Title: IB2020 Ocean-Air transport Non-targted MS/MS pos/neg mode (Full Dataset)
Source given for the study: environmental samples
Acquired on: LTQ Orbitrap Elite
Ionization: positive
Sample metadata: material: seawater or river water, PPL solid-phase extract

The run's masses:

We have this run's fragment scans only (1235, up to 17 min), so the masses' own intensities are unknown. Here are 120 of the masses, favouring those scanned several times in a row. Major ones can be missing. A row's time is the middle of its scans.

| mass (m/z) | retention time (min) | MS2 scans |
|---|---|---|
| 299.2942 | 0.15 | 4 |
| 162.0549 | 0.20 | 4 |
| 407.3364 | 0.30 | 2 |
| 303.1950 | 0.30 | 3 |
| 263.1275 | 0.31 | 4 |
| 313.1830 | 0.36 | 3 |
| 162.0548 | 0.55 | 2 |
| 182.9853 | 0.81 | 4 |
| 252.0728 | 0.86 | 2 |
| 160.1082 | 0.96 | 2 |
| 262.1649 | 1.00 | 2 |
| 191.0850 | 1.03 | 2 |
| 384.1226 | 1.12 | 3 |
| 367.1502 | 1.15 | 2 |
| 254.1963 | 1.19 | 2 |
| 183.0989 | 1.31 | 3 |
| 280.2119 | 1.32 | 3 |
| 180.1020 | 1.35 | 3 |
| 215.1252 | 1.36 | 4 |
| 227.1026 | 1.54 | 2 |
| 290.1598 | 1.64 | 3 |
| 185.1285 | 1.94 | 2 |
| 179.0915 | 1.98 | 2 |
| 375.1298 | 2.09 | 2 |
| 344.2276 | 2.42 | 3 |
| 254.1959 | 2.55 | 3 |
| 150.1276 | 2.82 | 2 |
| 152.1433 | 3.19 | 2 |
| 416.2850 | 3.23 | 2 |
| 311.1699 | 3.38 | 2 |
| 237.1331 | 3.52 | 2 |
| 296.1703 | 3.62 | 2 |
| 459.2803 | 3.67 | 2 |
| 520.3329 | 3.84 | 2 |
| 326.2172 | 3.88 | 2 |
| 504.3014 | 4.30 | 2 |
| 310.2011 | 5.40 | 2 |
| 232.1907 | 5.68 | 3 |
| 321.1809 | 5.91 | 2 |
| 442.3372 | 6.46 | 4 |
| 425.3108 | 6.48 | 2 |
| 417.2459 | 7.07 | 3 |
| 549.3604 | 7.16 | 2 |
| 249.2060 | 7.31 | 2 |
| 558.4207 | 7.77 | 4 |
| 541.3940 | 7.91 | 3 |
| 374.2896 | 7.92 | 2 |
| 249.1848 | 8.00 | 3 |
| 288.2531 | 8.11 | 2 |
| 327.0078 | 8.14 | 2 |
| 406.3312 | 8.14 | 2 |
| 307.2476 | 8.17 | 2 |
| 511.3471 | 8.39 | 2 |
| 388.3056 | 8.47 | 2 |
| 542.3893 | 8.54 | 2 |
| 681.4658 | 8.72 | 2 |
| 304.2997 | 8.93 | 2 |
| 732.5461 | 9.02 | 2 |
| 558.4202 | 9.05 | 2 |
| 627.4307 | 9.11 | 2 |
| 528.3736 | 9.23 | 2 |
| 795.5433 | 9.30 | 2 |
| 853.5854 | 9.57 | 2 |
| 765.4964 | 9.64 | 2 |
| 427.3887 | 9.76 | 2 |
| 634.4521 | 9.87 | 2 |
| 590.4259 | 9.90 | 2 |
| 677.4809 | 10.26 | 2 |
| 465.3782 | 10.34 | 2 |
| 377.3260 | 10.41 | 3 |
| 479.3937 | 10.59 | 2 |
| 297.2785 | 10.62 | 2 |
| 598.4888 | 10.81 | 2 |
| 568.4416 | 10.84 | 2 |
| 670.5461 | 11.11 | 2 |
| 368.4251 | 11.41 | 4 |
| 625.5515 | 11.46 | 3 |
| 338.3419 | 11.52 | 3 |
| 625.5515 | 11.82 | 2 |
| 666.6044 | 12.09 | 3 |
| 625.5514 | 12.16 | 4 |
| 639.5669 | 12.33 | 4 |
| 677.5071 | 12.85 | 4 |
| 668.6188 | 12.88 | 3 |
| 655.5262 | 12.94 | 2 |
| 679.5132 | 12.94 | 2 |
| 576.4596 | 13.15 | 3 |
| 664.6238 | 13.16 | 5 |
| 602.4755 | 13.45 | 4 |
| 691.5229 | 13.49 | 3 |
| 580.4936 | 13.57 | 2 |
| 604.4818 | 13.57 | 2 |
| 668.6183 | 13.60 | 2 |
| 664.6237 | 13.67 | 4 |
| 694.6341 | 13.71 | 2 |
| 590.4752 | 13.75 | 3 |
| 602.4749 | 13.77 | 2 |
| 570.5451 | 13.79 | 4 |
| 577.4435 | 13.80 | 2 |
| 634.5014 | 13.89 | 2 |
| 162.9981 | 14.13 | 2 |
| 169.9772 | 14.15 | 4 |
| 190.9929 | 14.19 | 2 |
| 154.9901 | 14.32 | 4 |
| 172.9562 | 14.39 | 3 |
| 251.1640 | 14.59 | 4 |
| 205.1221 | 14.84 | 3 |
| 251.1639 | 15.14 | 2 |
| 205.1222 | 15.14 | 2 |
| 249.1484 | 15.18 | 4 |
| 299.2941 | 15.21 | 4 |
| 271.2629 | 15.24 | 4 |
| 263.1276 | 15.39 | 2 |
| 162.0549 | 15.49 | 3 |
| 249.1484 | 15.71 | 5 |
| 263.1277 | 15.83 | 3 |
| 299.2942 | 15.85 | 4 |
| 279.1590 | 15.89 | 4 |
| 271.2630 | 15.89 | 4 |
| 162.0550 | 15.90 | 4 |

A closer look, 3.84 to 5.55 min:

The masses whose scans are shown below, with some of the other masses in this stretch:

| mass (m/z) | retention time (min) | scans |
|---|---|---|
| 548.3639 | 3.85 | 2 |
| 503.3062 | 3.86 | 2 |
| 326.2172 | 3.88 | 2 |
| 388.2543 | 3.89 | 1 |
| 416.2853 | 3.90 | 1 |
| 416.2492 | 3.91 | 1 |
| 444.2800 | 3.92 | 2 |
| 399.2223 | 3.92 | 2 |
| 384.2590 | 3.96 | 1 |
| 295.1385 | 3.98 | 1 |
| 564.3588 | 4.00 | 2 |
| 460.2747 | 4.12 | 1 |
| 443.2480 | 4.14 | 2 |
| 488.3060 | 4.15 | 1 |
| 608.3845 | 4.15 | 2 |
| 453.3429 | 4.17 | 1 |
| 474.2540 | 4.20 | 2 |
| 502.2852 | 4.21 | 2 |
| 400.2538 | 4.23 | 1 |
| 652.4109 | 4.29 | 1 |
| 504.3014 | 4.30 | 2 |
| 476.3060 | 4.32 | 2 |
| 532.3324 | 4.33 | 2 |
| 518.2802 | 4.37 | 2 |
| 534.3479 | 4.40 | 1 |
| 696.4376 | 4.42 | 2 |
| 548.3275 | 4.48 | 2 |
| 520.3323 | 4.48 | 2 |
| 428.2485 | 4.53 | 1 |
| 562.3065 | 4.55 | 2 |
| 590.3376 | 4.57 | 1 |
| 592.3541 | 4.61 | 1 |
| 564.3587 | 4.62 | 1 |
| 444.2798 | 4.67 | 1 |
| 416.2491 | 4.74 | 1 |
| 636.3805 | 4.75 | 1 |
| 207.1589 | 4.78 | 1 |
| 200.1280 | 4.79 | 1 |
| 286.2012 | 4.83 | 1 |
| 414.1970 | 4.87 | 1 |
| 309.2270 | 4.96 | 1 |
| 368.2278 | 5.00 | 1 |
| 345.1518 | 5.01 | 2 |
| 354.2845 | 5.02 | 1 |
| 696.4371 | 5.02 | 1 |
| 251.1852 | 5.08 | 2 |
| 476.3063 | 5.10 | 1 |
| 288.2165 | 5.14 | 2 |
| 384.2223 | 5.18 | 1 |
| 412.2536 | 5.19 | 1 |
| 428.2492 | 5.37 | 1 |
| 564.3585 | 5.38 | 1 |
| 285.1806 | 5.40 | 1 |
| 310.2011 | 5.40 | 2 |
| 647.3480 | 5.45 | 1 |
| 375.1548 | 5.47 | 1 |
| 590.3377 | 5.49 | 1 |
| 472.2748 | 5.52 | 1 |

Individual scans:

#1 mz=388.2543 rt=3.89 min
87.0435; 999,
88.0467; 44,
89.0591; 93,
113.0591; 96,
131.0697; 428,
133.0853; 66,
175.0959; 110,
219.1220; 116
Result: Tentatively Octaethylene glycol, OCCOCCOCCOCCOCCOCCOCCOCCO or a related isomer (C16H34O9, [M+NH4]+). Confidence 0.66. Likely class: Organooxygen compounds.
Peak assignments:
- 87.0435 C4H7O2+
- 89.0591 C4H9O2+
- 113.0591 C6H9O2+
- 131.0697 C6H11O3+
- 133.0853 C6H13O3+
- 175.0959 C8H15O4+
Ranked candidates for C16H34O9 [M+NH4]+:
- Octaethylene glycol, OCCOCCOCCOCCOCCOCCOCCOCCO: 33%
- none of these: 67%

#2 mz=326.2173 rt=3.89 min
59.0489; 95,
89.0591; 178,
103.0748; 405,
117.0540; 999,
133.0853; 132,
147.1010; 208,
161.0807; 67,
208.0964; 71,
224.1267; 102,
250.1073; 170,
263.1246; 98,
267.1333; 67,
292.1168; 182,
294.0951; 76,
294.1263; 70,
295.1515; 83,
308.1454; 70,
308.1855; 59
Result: Likely formula C14H28O7 ([M+NH4]+, ion C14H32NO7+). Confidence 0.90.
Peak assignments:
- 59.0489 C3H7O+
- 89.0591 C4H9O2+
- 103.0748 C5H11O2+
- 117.0540 C5H9O3+
- 133.0853 C6H13O3+
- 147.1010 C7H15O3+
- 161.0807 C7H13O4+
- 224.1267 C12H18NO3+
Ranked candidates for C14H28O7 [M+NH4]+:
- CCOC(=O)CCOCCOCCOCCOCCOC: 22%
- none of these: 78%

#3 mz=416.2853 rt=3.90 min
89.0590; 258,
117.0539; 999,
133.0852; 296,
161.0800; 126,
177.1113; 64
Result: Likely formula C18H38O9 ([M+NH4]+, ion C18H42NO9+). Confidence 0.85.
Peak assignments:
- 89.0590 C4H9O2+
- 117.0539 C5H9O3+
- 133.0852 C6H13O3+
- 161.0800 C7H13O4+
- 177.1113 C8H17O4+

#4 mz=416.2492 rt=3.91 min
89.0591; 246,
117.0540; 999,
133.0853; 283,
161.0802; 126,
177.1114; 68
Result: Likely COC(=O)COCCOCCOCCOCCOCCOCCOCCO (C17H34O10, [M+NH4]+). Confidence 0.70. Likely class: Carboxylic acids and derivatives.
Peak assignments:
- 89.0591 C4H9O2+ (*CCOCCO)
- 117.0540 C5H9O3+
- 133.0853 C6H13O3+ (*CCOCCOCCO)
- 161.0802 C7H13O4+
- 177.1114 C8H17O4+ (*CCOCCOCCOCCO)
Ranked candidates for C17H34O10 [M+NH4]+:
- COC(=O)COCCOCCOCCOCCOCCOCCOCCO: 70%
- O=C(O)CCOCCOCCOCCOCCOCCOCCOCCO: 4%
- none of these: 26%

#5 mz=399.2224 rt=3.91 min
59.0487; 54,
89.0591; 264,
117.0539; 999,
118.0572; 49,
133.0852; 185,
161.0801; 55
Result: Comes out with scan 4, and together they fit one molecule, C17H34O10, as [M+NH4]+ there and [M+H]+ here. [M+H]+ of C17H34O10; best candidate, uncertain: COC(=O)COCCOCCOCCOCCOCCOCCOCCO. Confidence 0.60. Likely class: Carboxylic acids and derivatives.
Peak assignments:
- 59.0487 C3H7O+
- 89.0591 C4H9O2+
- 117.0539 C5H9O3+
- 133.0852 C6H13O3+
- 161.0801 C7H13O4+
Ranked candidates for C17H34O10 [M+H]+:
- COC(=O)COCCOCCOCCOCCOCCOCCOCCO: 60%
- O=C(O)CCOCCOCCOCCOCCOCCOCCOCCO: 5%
- none of these: 35%

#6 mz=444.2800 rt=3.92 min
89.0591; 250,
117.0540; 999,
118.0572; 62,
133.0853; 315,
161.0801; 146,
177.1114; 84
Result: Likely formula C19H38O10 ([M+NH4]+, ion C19H42NO10+). Confidence 0.95. Likely class: Carboxylic acids and derivatives.
Peak assignments:
- 89.0591 C4H9O2+
- 117.0540 C5H9O3+
- 133.0853 C6H13O3+
- 161.0801 C7H13O4+
- 177.1114 C8H17O4+

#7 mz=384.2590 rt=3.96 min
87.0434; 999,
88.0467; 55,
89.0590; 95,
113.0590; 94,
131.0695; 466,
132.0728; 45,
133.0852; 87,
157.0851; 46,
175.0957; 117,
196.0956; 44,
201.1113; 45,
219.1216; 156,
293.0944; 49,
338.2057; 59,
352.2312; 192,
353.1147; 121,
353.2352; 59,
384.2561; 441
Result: Best ion formula, uncertain: C17H38NO8+. Another ion of the same compound would help confirm this. Confidence 0.88.
Peak assignments:
- 87.0434 C4H7O2+
- 89.0590 C4H9O2+
- 113.0590 C6H9O2+
- 131.0695 C6H11O3+
- 133.0852 C6H13O3+
- 157.0851 C8H13O3+
- 175.0957 C8H15O4+
- 196.0956 C10H14NO3+
- 201.1113 C10H17O4+
- 352.2312 C16H34NO7+ (loss of CH4O)
- 384.2561 precursor

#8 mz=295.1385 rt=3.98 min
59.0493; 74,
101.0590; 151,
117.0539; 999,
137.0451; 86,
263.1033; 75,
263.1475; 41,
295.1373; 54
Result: Likely formula C12H22O8 ([M+H]+, ion C12H23O8+). Confidence 0.85.
Peak assignments:
- 59.0493 C3H7O+
- 101.0590 C5H9O2+
- 117.0539 C5H9O3+
- 295.1373 precursor
Ranked candidates for C12H22O8 [M+H]+:
- COC(=O)COCCOCCOCCOCC(=O)OC: 18%
- O=C(O)CCOCCOCCOCCOCCC(=O)O: 6%
- COCC(=O)OCCOCCOCCOC(=O)COC: 3%
- none of these: 73%

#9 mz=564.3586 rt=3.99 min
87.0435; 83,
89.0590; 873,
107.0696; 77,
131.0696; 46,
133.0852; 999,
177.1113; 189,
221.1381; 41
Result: C24H50O13, [M+NH4]+: dodecaethylene glycol or an isomer (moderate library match). O(CCOCCO)CCOCCOCCOCCOCCOCCOCCOCCOCCOCCO. Compound class: Organic oxygen compounds / Organooxygen compounds.
Peak assignments:
- 87.0435 C4H7O2+
- 89.0590 C4H9O2+
- 131.0696 C6H11O3+
- 133.0852 C6H13O3+
- 177.1113 C8H17O4+
- 221.1381 C10H21O5+

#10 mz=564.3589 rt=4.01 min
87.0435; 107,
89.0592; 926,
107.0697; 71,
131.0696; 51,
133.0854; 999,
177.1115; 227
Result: Level 3: C24H50O13 | [M+NH4]+ | dodecaethylene glycol or isomer | OCCOCCOCCOCCOCCOCCOCCOCCOCCOCCOCCOCCO. Class: Organic oxygen compounds / Organooxygen compounds.
Peak assignments:
- 87.0435 C4H7O2+
- 89.0592 C4H9O2+
- 131.0696 C6H11O3+
- 133.0854 C6H13O3+
- 177.1115 C8H17O4+

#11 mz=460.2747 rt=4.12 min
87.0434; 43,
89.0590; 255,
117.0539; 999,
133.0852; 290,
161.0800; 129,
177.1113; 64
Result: Likely COC(=O)COCCOCCOCCOCCOCCOCCOCCOCCO (C19H38O11, [M+NH4]+). Confidence 0.74. Likely class: Carboxylic acids and derivatives.
Peak assignments:
- 87.0434 C4H7O2+
- 89.0590 C4H9O2+ (*CCOCCO)
- 117.0539 C5H9O3+
- 133.0852 C6H13O3+ (*CCOCCOCCO)
- 161.0800 C7H13O4+
- 177.1113 C8H17O4+ (*CCOCCOCCOCCO)
Ranked candidates for C19H38O11 [M+NH4]+:
- COC(=O)COCCOCCOCCOCCOCCOCCOCCOCCO: 74%
- O=C(O)CCOCCOCCOCCOCCOCCOCCOCCOCCO: 5%
- none of these: 21%

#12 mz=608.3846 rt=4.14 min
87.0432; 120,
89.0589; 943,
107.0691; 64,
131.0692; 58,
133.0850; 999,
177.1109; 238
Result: C26H54O14, seen as [M+NH4]+; assigned to HO-PEG13-OH, OCCOCCOCCOCCOCCOCCOCCOCCOCCOCCOCCOCCOCCO. Confidence 0.97. Likely class: Organooxygen compounds.
Peak assignments:
- 87.0432 C4H7O2+
- 89.0589 C4H9O2+ (*CCOCCO)
- 107.0691 C4H11O3+ (*OCCOCCO)
- 131.0692 C6H11O3+
- 133.0850 C6H13O3+ (*CCOCCOCCO)
- 177.1109 C8H17O4+ (*CCOCCOCCOCCO)
Ranked candidates for C26H54O14 [M+NH4]+:
- HO-PEG13-OH, OCCOCCOCCOCCOCCOCCOCCOCCOCCOCCOCCOCCOCCO: 97%
- none of these: 3%

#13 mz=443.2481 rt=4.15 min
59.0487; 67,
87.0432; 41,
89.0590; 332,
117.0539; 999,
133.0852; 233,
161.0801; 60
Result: Elutes with scan 11, and the two masses fit one molecule, C19H38O11, as [M+NH4]+ there and [M+H]+ here. So this ion is probably C19H39O11+.
Peak assignments:
- 59.0487 C3H7O+
- 87.0432 C4H7O2+
- 89.0590 C4H9O2+
- 117.0539 C5H9O3+
- 133.0852 C6H13O3+
- 161.0801 C7H13O4+
Ranked candidates for C19H38O11 [M+H]+:
- COC(=O)COCCOCCOCCOCCOCCOCCOCCOCCO: 43%
- O=C(O)CCOCCOCCOCCOCCOCCOCCOCCOCCO: 10%
- none of these: 47%

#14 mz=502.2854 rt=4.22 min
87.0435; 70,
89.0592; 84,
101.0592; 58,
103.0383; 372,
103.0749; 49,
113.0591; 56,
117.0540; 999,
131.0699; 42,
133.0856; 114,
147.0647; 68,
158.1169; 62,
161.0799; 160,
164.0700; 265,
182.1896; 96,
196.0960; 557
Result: Composition C21H44NO12+; not identified further. Confidence 0.98. Likely class: Carboxylic acids and derivatives.
Peak assignments:
- 87.0435 C4H7O2+
- 89.0592 C4H9O2+
- 101.0592 C5H9O2+
- 103.0383 C4H7O3+
- 103.0749 C5H11O2+
- 113.0591 C6H9O2+
- 117.0540 C5H9O3+
- 131.0699 C6H11O3+
- 133.0856 C6H13O3+
- 147.0647 C6H11O4+
- 158.1169 C8H16NO2+
- 161.0799 C7H13O4+
- 164.0700 C9H10NO2+
- 182.1896 C12H24N+
- 196.0960 C10H14NO3+

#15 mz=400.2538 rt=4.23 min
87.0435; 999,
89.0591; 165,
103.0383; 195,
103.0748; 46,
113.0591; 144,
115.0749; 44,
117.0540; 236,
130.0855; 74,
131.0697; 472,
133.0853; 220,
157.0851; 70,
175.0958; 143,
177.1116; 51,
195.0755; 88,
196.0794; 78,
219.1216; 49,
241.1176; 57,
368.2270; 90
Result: Likely formula C17H34O9 ([M+NH4]+, ion C17H38NO9+). Confidence 0.91.
Peak assignments:
- 87.0435 C4H7O2+
- 89.0591 C4H9O2+
- 103.0383 C4H7O3+
- 103.0748 C5H11O2+
- 113.0591 C6H9O2+
- 115.0749 C6H11O2+
- 117.0540 C5H9O3+
- 131.0697 C6H11O3+
- 133.0853 C6H13O3+
- 157.0851 C8H13O3+
- 175.0958 C8H15O4+
- 177.1116 C8H17O4+
- 219.1216 C10H19O5+

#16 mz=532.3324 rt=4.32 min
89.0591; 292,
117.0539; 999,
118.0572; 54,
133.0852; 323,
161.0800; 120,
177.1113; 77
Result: Likely formula C23H46O12 ([M+NH4]+, ion C23H50NO12+). Confidence 0.99. Likely class: Carboxylic acids and derivatives.
Peak assignments:
- 89.0591 C4H9O2+
- 117.0539 C5H9O3+
- 133.0852 C6H13O3+
- 161.0800 C7H13O4+
- 177.1113 C8H17O4+

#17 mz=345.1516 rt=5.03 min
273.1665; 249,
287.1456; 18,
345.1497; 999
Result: Best ion formula, uncertain: C14H26NaO8+. Confidence 0.57.
Peak assignments:
- 273.1665 C12H26NaO5+ (loss of C2O3)
- 287.1456 C12H24NaO6+ (loss of C2H2O2)
- 345.1497 precursor
Ranked candidates for C14H26O8 [M+Na]+:
- CCCCOCCOCCOCCOCCOC(=O)C(=O)O (in silico): 14%
- none of these: 86%

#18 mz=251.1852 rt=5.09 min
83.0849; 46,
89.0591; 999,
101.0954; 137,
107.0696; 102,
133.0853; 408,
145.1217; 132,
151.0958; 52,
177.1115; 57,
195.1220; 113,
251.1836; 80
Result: Tetraethyleneglycol monobutyl ether, C12H26O5, [M+H]+, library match (level 2). SMILES CCCCOCCOCCOCCOCCO Regioisomers cannot be ruled out by MS2.
Peak assignments:
- 83.0849 C6H11+
- 89.0591 C4H9O2+ (*CCOCCO)
- 101.0954 C6H13O+ (*CCOCCCC)
- 107.0696 C4H11O3+ (*OCCOCCO)
- 133.0853 C6H13O3+ (*CCOCCOCCO)
- 145.1217 C8H17O2+ (*CCOCCOCCCC)
- 151.0958 C6H15O4+ (*OCCOCCOCCO)
- 177.1115 C8H17O4+ (*CCOCCOCCOCCO)
- 195.1220 C8H19O5+ (*OCCOCCOCCOCCO)
- 251.1836 precursor

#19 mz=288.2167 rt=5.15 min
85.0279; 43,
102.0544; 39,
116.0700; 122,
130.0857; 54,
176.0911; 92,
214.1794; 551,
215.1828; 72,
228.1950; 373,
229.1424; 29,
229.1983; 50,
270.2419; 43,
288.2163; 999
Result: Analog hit: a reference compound | CCCCCCCCCNC(CC(=O)O)C(=O)O | [M+H]+ | delta +28.0313 | +C2H4. So [M+H]+ of C15H29NO4. Treat the relationship as a lead only.
Peak assignments:
- 102.0544 C4H8NO2+
- 116.0700 C5H10NO2+
- 130.0857 C6H12NO2+
- 214.1794 C12H24NO2+ (loss of C3H6O2)
- 228.1950 C13H26NO2+ (loss of C2H4O2)
- 288.2163 precursor

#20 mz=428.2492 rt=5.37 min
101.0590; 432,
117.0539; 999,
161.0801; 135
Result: Likely formula C18H34O10 ([M+NH4]+, ion C18H38NO10+). Confidence 0.94.
Peak assignments:
- 101.0590 C5H9O2+
- 117.0539 C5H9O3+
- 161.0801 C7H13O4+
Ranked candidates for C18H34O10 [M+NH4]+:
- COC(=O)COCCOCCOCCOCCOCCOCCOCC(C)=O (in silico): 7%
- CCOC(=O)CCOCCOCCOCCOCCOCCOCC(=O)OC: 6%
- none of these: 87%

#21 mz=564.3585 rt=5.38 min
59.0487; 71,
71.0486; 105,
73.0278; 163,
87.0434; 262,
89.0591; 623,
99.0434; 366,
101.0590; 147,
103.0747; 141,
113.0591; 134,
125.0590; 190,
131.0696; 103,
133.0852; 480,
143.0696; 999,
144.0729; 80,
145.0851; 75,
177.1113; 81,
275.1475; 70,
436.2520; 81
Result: Likely formula C24H50O13 ([M+NH4]+, ion C24H54NO13+). Confidence 0.94. Likely class: Organooxygen compounds.
Peak assignments:
- 59.0487 C3H7O+
- 71.0486 C4H7O+
- 73.0278 C3H5O2+
- 87.0434 C4H7O2+
- 89.0591 C4H9O2+
- 99.0434 C5H7O2+
- 101.0590 C5H9O2+
- 103.0747 C5H11O2+
- 113.0591 C6H9O2+
- 125.0590 C7H9O2+
- 131.0696 C6H11O3+
- 133.0852 C6H13O3+
- 143.0696 C7H11O3+
- 145.0851 C7H13O3+
- 177.1113 C8H17O4+
- 275.1475 C13H23O6+
Ranked candidates for C24H50O13 [M+NH4]+:
- dodecaethylene glycol, OCCOCCOCCOCCOCCOCCOCCOCCOCCOCCOCCOCCO: 20%
- none of these: 80%

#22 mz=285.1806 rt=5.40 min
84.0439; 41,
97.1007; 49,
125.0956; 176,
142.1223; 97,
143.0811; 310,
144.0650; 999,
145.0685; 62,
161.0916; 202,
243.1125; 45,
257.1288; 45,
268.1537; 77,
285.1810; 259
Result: Likely formula C14H24N2O4 ([M+H]+, ion C14H25N2O4+). Confidence 0.81. Likely class: Carboxylic acids and derivatives.
Peak assignments:
- 84.0439 C4H6NO+
- 97.1007 C7H13+
- 125.0956 C8H13O+
- 142.1223 C8H16NO+
- 143.0811 C6H11N2O2+
- 144.0650 C6H10NO3+
- 161.0916 C6H13N2O3+
- 268.1537 C14H22NO4+ (loss of NH3)
- 285.1810 precursor
Ranked candidates:
- CCCCCC=CC(=O)NC(CCC(N)=O)C(=O)OC as [M+H]+ (in silico): 15%
- CCCCCC(O)CC(=O)NC(CCC(N)=O)C(=O)OC as [M+H-H2O]+ (in silico): 5%
- none of these: 80%

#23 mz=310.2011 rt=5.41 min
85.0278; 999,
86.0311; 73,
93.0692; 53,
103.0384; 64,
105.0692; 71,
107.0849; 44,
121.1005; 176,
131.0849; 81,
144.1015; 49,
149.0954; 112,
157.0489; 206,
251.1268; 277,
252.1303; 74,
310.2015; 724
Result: Lipid: CAR 10:3 (C17H27NO4, [M+H]+).
Peak assignments:
- 85.0278 C4H5O2+
- 93.0692 C7H9+
- 103.0384 C4H7O3+
- 105.0692 C8H9+
- 107.0849 C8H11+
- 121.1005 C9H13+
- 131.0849 C10H11+
- 144.1015 C7H14NO2+
- 149.0954 C10H13O+
- 157.0489 C7H9O4+
- 251.1268 C14H19O4+ (loss of C3H9N)
- 310.2015 precursor

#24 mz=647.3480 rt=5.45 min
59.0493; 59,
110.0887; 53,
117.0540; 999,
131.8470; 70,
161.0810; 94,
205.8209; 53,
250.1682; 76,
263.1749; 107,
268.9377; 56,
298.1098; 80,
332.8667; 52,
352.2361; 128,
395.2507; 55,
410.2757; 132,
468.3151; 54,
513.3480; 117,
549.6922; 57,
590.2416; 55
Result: Likely formula C28H54O16 ([M+H]+, ion C28H55O16+). This scan alone may not settle the call. Confidence 0.72.
Peak assignments:
- 59.0493 C3H7O+
- 117.0540 C5H9O3+
Ranked candidates for C28H54O16 [M+H]+:
- O=C(O)CCOCCOCCOCCOCCOCCOCCOCCOCCOCCOCCOCCOCCC(=O)O: 31%
- COC(=O)COCCOCCOCCOCCOCCOCCOCCOCCOCCOCCOCCOCCC(=O)O: 4%
- none of these: 65%

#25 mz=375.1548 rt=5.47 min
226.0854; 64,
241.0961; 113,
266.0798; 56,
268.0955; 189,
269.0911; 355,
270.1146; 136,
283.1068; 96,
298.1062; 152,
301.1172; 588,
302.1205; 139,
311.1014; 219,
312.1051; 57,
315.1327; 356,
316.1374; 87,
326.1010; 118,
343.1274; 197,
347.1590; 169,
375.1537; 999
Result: Likely formula C19H22N2O6 ([M+H]+, ion C19H23N2O6+). Confidence 0.90.
Peak assignments:
- 226.0854 C14H12NO2+
- 241.0961 C14H13N2O2+
- 266.0798 C16H12NO3+
- 268.0955 C16H14NO3+
- 269.0911 C15H13N2O3+
- 283.1068 C16H15N2O3+ (loss of C3H8O3)
- 298.1062 C17H16NO4+ (loss of C2H7NO2)
- 301.1172 C16H17N2O4+ (loss of C3H6O2)
- 311.1014 C17H15N2O4+
- 315.1327 C17H19N2O4+ (loss of C2H4O2)
- 326.1010 C18H16NO5+
- 343.1274 C18H19N2O5+ (loss of CH4O)
- 347.1590 C18H23N2O5+ (loss of CO)
- 375.1537 precursor

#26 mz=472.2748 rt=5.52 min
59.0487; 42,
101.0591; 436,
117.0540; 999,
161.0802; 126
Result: Likely formula C20H38O11 ([M+NH4]+, ion C20H42NO11+). Confidence 0.93.
Peak assignments:
- 59.0487 C3H7O+
- 101.0591 C5H9O2+
- 117.0540 C5H9O3+
- 161.0802 C7H13O4+
Ranked candidates for C20H38O11 [M+NH4]+:
- CCOC(=O)CCOCCOCCOCCOCCOCCOCCOCC(=O)OC: 9%
- COC(=O)COCCOCCOCCOCCOCCOCCOCCOCC(C)=O (in silico): 5%
- COC(=O)CCCOCCOCCOCCOCCOCCOCCOCC(=O)OC (in silico): 3%
- none of these: 83%

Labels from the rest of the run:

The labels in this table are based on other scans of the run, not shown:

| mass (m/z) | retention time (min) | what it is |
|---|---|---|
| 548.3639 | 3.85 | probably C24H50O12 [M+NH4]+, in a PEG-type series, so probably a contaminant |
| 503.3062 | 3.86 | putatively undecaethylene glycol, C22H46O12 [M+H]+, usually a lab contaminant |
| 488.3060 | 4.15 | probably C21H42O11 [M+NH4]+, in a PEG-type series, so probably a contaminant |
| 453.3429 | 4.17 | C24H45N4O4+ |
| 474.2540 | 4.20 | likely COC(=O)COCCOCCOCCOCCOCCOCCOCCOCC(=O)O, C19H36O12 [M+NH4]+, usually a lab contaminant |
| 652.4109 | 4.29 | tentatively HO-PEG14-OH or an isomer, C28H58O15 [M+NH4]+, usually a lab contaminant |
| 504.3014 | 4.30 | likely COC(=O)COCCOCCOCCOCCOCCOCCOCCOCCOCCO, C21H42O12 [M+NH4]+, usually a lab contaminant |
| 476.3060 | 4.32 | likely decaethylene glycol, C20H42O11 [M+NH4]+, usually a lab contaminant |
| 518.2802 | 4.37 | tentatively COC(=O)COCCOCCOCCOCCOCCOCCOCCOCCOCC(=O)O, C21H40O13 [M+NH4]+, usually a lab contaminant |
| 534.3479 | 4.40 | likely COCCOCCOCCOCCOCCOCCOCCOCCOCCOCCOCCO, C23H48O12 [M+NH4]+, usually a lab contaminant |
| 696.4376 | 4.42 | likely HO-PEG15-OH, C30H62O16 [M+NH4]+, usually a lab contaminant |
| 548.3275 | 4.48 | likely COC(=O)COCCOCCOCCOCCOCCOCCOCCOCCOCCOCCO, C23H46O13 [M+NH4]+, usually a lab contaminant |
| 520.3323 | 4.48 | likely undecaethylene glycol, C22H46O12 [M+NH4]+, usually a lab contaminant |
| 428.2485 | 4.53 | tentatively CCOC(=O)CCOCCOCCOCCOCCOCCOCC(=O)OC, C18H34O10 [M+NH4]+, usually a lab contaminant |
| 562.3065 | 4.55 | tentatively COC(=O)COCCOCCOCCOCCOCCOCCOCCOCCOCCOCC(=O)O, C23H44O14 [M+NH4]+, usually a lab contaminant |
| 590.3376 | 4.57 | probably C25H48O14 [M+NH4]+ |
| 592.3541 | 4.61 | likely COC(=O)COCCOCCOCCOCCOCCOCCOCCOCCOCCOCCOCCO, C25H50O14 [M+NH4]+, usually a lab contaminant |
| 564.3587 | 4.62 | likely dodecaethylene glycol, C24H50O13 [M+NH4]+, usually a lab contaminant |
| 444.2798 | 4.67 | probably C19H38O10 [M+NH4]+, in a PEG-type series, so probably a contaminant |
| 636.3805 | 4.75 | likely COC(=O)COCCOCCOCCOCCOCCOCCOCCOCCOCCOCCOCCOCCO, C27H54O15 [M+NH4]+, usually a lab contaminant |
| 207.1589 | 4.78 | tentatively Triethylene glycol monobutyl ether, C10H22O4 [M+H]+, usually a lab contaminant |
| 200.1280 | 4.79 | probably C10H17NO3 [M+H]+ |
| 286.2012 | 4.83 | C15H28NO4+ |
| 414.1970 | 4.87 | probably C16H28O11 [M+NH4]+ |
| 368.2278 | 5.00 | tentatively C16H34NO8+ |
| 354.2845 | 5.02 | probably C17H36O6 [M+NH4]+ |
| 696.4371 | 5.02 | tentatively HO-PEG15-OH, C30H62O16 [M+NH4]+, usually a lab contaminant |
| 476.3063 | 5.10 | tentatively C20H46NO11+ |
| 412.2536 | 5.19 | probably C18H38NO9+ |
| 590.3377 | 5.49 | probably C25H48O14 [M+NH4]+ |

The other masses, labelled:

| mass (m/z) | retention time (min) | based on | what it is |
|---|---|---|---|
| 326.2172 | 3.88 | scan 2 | probably C14H28O7 [M+NH4]+ |
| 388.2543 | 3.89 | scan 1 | tentatively Octaethylene glycol or an isomer, C16H34O9 [M+NH4]+, usually a lab contaminant |
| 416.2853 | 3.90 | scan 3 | probably C18H38O9 [M+NH4]+, in a PEG-type series, so probably a contaminant |
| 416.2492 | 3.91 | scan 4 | likely COC(=O)COCCOCCOCCOCCOCCOCCOCCO, C17H34O10 [M+NH4]+, usually a lab contaminant |
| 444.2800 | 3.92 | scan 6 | probably C19H38O10 [M+NH4]+, in a PEG-type series, so probably a contaminant |
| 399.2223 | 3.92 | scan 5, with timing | probably [M+H]+ of the molecule that gives 416.2492 (likely COC(=O)COCCOCCOCCOCCOCCOCCOCCO), usually a lab contaminant |
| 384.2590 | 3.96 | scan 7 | tentatively C17H38NO8+ |
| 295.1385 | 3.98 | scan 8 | probably C12H22O8 [M+H]+ |
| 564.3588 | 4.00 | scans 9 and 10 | tentatively dodecaethylene glycol or an isomer, C24H50O13 [M+NH4]+, usually a lab contaminant |
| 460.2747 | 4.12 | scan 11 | likely COC(=O)COCCOCCOCCOCCOCCOCCOCCOCCO, C19H38O11 [M+NH4]+, usually a lab contaminant |
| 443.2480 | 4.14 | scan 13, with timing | probably [M+H]+ of the molecule that gives 460.2747 (likely COC(=O)COCCOCCOCCOCCOCCOCCOCCOCCO), usually a lab contaminant |
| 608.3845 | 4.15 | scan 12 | HO-PEG13-OH, C26H54O14 [M+NH4]+, usually a lab contaminant |
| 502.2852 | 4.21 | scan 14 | C21H44NO12+ |
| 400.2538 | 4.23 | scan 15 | probably C17H34O9 [M+NH4]+, in a PEG-type series, so probably a contaminant |
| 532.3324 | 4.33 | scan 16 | probably C23H46O12 [M+NH4]+, in a PEG-type series, so probably a contaminant |
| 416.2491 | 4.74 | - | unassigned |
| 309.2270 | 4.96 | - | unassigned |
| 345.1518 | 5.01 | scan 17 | tentatively C14H26NaO8+ |
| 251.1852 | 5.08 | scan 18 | putatively Tetraethyleneglycol monobutyl ether, C12H26O5 [M+H]+, usually a lab contaminant |
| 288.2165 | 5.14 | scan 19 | probably C15H29NO4 [M+H]+ |
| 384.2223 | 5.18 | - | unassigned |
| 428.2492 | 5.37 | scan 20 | probably C18H34O10 [M+NH4]+ |
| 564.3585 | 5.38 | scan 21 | probably C24H50O13 [M+NH4]+ |
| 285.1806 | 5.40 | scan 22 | probably C14H24N2O4 [M+H]+ |
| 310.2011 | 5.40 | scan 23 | CAR 10:3, C17H27NO4 [M+H]+ |
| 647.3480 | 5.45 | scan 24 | probably C28H54O16 [M+H]+ |
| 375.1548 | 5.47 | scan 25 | probably C19H22N2O6 [M+H]+ |
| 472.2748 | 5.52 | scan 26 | probably C20H38O11 [M+NH4]+ |

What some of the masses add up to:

- At 3.91 min, 2 masses probably come from one molecule, likely COC(=O)COCCOCCOCCOCCOCCOCCOCCO (C17H34O10), usually a lab contaminant: 416.2492 [M+NH4]+ and 399.2223 [M+H]+.
- At 4.12 min, 2 masses probably come from one molecule, likely COC(=O)COCCOCCOCCOCCOCCOCCOCCOCCO (C19H38O11), usually a lab contaminant: 460.2747 [M+NH4]+ and 443.2480 [M+H]+.